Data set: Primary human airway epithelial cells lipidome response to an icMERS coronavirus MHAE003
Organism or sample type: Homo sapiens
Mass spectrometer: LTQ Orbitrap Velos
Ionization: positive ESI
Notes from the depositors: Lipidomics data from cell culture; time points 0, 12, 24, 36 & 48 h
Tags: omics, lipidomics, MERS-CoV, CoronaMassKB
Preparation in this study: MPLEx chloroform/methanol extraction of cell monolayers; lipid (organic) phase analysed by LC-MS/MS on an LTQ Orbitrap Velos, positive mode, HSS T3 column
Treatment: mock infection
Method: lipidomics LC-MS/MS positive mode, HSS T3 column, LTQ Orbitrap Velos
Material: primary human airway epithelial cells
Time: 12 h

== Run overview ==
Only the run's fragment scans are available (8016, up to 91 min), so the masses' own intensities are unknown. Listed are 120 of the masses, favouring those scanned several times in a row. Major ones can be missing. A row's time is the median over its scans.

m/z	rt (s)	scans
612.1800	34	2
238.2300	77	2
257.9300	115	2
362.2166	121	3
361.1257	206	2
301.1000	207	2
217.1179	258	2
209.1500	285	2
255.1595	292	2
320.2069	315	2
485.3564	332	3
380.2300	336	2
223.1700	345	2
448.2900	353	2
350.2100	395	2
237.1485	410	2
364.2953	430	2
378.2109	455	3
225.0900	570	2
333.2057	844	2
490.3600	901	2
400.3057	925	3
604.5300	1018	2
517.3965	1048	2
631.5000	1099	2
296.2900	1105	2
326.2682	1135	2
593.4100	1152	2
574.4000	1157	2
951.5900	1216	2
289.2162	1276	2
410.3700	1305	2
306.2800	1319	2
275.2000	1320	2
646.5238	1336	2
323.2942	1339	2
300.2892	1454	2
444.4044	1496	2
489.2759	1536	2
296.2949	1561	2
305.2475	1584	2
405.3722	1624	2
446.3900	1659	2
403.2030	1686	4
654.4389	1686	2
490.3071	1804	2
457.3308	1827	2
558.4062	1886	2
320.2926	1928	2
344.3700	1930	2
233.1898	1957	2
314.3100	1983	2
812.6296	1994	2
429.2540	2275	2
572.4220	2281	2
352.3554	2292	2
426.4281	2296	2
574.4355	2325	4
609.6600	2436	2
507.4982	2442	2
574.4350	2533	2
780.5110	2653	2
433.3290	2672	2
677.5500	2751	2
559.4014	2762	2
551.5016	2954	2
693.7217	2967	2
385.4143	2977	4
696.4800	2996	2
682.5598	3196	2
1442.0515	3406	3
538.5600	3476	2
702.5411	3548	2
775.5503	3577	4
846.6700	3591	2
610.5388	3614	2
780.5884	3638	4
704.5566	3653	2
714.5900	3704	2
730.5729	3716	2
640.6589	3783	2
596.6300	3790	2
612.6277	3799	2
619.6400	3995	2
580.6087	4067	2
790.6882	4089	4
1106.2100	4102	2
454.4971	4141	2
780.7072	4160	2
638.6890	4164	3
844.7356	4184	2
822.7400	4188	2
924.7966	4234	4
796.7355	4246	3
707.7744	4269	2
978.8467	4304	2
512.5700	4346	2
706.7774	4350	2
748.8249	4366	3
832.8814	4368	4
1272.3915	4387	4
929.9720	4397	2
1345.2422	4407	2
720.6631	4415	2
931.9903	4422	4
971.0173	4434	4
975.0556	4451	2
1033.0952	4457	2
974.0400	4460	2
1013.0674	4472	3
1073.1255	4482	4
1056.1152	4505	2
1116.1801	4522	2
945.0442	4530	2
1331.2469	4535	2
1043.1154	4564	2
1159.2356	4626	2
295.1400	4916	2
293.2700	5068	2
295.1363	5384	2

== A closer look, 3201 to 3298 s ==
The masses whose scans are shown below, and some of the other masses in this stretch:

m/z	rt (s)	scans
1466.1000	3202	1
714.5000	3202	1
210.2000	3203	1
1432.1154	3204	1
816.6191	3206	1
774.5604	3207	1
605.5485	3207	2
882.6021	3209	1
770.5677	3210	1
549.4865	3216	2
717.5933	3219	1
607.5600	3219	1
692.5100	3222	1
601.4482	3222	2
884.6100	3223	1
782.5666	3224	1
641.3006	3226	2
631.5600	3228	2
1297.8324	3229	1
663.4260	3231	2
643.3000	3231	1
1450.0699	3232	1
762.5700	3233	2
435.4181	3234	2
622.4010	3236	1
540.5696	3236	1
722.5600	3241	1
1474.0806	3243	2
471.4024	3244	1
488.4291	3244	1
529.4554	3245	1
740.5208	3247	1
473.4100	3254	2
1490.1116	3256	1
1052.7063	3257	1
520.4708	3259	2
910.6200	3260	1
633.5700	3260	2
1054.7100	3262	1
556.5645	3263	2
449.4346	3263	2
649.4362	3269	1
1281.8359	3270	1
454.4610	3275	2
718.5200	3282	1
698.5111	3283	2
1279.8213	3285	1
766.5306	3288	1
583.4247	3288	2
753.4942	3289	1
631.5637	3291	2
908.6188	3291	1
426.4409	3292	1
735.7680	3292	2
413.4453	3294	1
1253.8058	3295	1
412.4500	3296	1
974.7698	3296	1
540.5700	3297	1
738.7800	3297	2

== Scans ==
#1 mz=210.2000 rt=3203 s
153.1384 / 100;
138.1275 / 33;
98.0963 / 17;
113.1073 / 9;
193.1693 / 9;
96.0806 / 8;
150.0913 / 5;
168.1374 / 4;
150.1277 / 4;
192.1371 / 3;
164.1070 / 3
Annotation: Not annotated.

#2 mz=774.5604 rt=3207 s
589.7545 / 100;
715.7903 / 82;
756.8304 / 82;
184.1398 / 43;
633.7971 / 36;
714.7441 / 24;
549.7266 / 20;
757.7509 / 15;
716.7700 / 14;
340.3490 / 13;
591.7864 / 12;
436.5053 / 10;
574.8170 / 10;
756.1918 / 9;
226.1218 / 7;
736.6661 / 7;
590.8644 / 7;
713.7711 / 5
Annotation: Ion formula probably C42H81NO9P+. Some main peaks are unassigned, so the spectrum may be mixed.

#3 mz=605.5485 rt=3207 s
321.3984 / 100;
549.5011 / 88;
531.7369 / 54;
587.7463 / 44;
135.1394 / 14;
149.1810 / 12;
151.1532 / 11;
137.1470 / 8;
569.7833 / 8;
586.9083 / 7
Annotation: Ion formula probably C39H73O4+.

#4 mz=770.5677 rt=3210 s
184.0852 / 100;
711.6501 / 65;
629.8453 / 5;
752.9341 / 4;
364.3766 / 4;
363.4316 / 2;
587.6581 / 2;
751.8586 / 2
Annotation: Ion formula probably C43H81NO8P+. (p = 0.63) Likely class: Glycerophospholipids.

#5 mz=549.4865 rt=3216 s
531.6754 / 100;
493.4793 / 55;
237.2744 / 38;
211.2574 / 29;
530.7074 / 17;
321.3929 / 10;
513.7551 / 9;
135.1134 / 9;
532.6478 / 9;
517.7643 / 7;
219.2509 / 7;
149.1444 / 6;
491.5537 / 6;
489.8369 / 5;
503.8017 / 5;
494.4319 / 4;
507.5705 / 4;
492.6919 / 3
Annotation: Ion formula C35H65O4+; adduct and structure open. A better scan would help confirm this.

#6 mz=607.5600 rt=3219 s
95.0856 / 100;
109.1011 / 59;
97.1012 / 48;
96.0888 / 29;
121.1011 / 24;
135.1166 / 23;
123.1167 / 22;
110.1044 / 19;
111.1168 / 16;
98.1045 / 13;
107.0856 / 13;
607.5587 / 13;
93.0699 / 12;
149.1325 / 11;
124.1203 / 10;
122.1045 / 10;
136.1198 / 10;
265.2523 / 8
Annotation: Candidate ion formulas, none certain: C39H75O4+ 0.08. By mass alone: 149.1325 C11H17+, 135.1166 C10H15+, 123.1167 C9H15+, 121.1011 C9H13+, 111.1168 C8H15+, 109.1011 C8H13+, 107.0856 C8H11+, 97.1012 C7H13+, 95.0856 C7H11+, 93.0699 C7H9+.

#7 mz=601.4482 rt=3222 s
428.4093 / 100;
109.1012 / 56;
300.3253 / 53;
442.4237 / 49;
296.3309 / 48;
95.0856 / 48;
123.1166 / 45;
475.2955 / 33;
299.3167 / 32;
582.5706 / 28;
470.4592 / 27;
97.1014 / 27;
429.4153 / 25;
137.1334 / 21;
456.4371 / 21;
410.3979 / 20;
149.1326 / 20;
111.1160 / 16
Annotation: By mass alone: 149.1326 C11H17+, 137.1334 C10H17+, 123.1166 C9H15+, 111.1160 C8H15+, 109.1012 C8H13+, 97.1014 C7H13+, 95.0856 C7H11+.

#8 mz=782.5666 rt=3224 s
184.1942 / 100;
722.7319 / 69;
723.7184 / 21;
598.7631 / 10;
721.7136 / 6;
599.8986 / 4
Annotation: Ion formula probably C44H81NO8P+. A better scan would help confirm this. Some main peaks are unassigned, so the spectrum may be mixed.

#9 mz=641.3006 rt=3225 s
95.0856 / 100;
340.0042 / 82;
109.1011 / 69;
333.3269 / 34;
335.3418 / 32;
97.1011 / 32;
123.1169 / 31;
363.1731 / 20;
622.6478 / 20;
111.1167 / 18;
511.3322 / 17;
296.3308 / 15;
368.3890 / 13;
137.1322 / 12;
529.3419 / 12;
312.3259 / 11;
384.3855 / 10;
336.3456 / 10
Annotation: By mass alone: 137.1322 C10H17+, 123.1169 C9H15+, 111.1167 C8H15+, 109.1011 C8H13+, 97.1011 C7H13+, 95.0856 C7H11+.

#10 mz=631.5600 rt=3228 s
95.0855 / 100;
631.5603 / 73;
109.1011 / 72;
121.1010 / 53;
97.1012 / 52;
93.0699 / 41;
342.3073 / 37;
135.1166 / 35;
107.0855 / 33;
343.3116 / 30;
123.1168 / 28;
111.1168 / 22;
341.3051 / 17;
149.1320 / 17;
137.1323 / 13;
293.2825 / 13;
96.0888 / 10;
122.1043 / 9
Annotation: Candidate ion formulas, none certain: C36H75N2O6+ 0.18; C41H75O4+ 0.15. By mass alone: 149.1320 C11H17+, 137.1323 C10H17+, 135.1166 C10H15+, 123.1168 C9H15+, 121.1010 C9H13+, 111.1168 C8H15+, 109.1011 C8H13+, 107.0855 C8H11+, 97.1012 C7H13+, 95.0855 C7H11+, 93.0699 C7H9+.

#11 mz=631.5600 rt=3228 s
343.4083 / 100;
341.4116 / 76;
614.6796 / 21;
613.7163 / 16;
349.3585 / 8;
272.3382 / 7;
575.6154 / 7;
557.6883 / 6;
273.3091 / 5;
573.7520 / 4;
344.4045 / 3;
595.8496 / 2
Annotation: Ion formula probably C41H75O4+. A better scan would help confirm this. Some main peaks are unassigned, so the spectrum may be mixed.

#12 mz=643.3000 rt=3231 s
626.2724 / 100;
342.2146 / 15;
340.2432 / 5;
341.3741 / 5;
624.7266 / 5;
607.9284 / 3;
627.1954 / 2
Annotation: Candidate ion formulas, none certain: C25H47N4O15+ 0.17. Mass differences fit NH3 to 626.2724.

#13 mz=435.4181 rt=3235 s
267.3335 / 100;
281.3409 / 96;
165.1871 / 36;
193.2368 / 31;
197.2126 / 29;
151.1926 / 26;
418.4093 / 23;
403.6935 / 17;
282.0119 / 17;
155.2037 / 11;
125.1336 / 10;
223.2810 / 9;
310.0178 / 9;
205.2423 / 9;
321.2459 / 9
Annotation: Ion formula C29H55O2+; adduct and structure open. A better scan would help confirm this. Some main peaks are unassigned, so the spectrum may be mixed.

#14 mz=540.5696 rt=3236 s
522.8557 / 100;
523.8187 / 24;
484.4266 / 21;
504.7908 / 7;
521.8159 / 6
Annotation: Ion formula probably C35H74NO2+.

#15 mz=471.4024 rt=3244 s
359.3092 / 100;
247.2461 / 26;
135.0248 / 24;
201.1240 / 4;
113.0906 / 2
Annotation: Ion formula probably C28H55O5+. Some main peaks are unassigned, so the spectrum may be mixed.

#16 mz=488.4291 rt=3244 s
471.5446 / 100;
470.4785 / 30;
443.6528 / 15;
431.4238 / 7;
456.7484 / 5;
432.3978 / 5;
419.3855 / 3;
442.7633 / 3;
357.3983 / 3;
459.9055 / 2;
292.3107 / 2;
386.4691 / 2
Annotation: Ion formula probably C28H58NO5+. This ion alone may not settle the call. Some main peaks are unassigned, so the spectrum may be mixed.

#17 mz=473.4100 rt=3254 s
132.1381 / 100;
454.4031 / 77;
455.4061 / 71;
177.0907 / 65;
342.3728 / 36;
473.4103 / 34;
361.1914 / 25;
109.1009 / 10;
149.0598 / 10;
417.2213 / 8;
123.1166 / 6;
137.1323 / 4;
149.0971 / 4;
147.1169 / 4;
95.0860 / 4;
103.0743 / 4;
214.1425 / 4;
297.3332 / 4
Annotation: By mass alone: 132.1381 C7H18NO+, 123.1166 C9H15+, 109.1009 C8H13+.

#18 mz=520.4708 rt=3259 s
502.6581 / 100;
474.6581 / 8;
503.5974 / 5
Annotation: Ion formula C33H62NO3+; adduct and structure open. A better scan would help confirm this.

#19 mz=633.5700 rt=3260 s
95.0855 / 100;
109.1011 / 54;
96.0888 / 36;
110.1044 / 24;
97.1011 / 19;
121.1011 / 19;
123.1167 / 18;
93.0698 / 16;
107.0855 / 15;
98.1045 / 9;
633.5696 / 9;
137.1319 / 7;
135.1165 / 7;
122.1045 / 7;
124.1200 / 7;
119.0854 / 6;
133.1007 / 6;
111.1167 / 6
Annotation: By mass alone: 137.1319 C10H17+, 135.1165 C10H15+, 133.1007 C10H13+, 123.1167 C9H15+, 121.1011 C9H13+, 119.0854 C9H11+, 111.1167 C8H15+, 109.1011 C8H13+, 107.0855 C8H11+, 97.1011 C7H13+, 95.0855 C7H11+, 93.0698 C7H9+.

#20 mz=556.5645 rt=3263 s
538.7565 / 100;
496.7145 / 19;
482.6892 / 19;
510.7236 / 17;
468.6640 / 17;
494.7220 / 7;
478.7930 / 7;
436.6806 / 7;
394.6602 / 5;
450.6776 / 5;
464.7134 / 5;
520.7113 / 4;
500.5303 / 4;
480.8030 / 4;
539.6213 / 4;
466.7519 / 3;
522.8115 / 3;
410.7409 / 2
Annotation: Ion formula probably C35H74NO3+. A better scan would help confirm this. Some main peaks are unassigned, so the spectrum may be mixed.

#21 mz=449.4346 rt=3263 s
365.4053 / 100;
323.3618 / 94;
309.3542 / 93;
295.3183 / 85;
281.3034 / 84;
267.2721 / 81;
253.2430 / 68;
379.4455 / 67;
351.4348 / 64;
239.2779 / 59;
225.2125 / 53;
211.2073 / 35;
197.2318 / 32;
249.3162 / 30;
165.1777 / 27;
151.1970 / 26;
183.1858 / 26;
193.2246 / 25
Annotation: Unassigned.

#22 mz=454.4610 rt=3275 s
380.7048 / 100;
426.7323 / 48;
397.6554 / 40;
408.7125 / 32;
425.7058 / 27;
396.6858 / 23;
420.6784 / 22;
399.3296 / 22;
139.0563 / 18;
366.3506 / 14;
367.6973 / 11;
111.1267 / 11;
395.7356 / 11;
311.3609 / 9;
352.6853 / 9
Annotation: Ion formula C29H60NO2+; adduct and structure open. A better scan would help confirm this.

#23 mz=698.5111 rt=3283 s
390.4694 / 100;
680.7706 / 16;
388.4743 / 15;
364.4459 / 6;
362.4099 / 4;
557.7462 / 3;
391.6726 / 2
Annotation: Ion formula C39H73NO7P+; adduct and structure open. A better scan would help confirm this.

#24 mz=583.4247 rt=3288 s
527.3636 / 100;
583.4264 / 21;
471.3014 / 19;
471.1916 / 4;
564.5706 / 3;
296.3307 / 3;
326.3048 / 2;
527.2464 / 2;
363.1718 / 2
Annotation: Candidate ion formulas, none certain: C39H55N2O2+ 0.16. Mass differences fit C4H8 to 527.3636.

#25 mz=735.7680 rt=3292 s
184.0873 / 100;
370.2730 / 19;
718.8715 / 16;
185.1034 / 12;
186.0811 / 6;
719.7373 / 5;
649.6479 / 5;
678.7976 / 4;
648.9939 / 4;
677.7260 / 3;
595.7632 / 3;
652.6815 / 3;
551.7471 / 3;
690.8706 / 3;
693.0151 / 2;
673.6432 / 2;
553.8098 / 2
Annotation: Candidate ion formulas, none certain: C48H99N2O2+ 0.24.

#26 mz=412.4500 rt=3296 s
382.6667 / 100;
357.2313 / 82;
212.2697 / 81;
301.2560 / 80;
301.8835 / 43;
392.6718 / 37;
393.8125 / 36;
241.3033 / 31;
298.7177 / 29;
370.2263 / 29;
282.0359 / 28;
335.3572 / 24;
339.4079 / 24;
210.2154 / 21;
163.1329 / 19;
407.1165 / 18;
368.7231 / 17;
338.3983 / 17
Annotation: Ion formula C27H58NO+; adduct and structure open. A better scan would help confirm this. Some main peaks are unassigned, so the spectrum may be mixed.

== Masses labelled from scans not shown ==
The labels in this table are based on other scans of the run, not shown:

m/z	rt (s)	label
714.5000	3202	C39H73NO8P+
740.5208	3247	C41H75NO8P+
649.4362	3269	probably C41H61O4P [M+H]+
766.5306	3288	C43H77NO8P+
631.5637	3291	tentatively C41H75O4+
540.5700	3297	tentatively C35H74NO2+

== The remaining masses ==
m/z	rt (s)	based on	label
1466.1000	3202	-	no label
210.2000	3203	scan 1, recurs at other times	no label (perhaps background, or a peak's tail)
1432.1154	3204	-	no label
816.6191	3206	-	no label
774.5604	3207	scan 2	tentatively C42H81NO9P+ (the spectrum may be mixed)
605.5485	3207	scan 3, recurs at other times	tentatively C39H73O4+ (perhaps background, or a peak's tail)
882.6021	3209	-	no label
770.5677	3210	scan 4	tentatively C43H81NO8P+
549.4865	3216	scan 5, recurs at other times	probably C35H65O4+ (perhaps background, or a peak's tail)
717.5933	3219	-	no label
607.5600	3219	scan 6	no label
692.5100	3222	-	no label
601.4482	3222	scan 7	no label
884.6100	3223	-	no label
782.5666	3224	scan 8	tentatively C44H81NO8P+ (the spectrum may be mixed)
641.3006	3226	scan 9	no label
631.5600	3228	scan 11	tentatively C41H75O4+ (the spectrum may be mixed)
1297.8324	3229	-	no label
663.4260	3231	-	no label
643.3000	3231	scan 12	no label
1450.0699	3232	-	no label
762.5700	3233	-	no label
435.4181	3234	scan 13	probably C29H55O2+ (the spectrum may be mixed)
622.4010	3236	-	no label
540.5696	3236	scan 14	tentatively C35H74NO2+
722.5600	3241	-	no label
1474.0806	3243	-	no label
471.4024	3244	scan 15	tentatively C28H55O5+ (the spectrum may be mixed)
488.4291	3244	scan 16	tentatively C28H58NO5+ (the spectrum may be mixed)
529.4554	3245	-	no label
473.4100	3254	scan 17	no label
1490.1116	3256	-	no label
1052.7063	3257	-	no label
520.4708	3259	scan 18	probably C33H62NO3+
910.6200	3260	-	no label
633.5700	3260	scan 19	no label
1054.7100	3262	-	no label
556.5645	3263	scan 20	tentatively C35H74NO3+ (the spectrum may be mixed)
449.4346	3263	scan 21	no label
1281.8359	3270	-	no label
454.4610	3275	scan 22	probably C29H60NO2+
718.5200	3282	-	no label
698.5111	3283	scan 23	probably C39H73NO7P+
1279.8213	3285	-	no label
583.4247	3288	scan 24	no label
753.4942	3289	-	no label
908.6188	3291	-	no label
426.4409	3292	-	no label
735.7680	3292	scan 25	no label
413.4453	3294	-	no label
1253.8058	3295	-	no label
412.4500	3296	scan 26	probably C27H58NO+ (the spectrum may be mixed)
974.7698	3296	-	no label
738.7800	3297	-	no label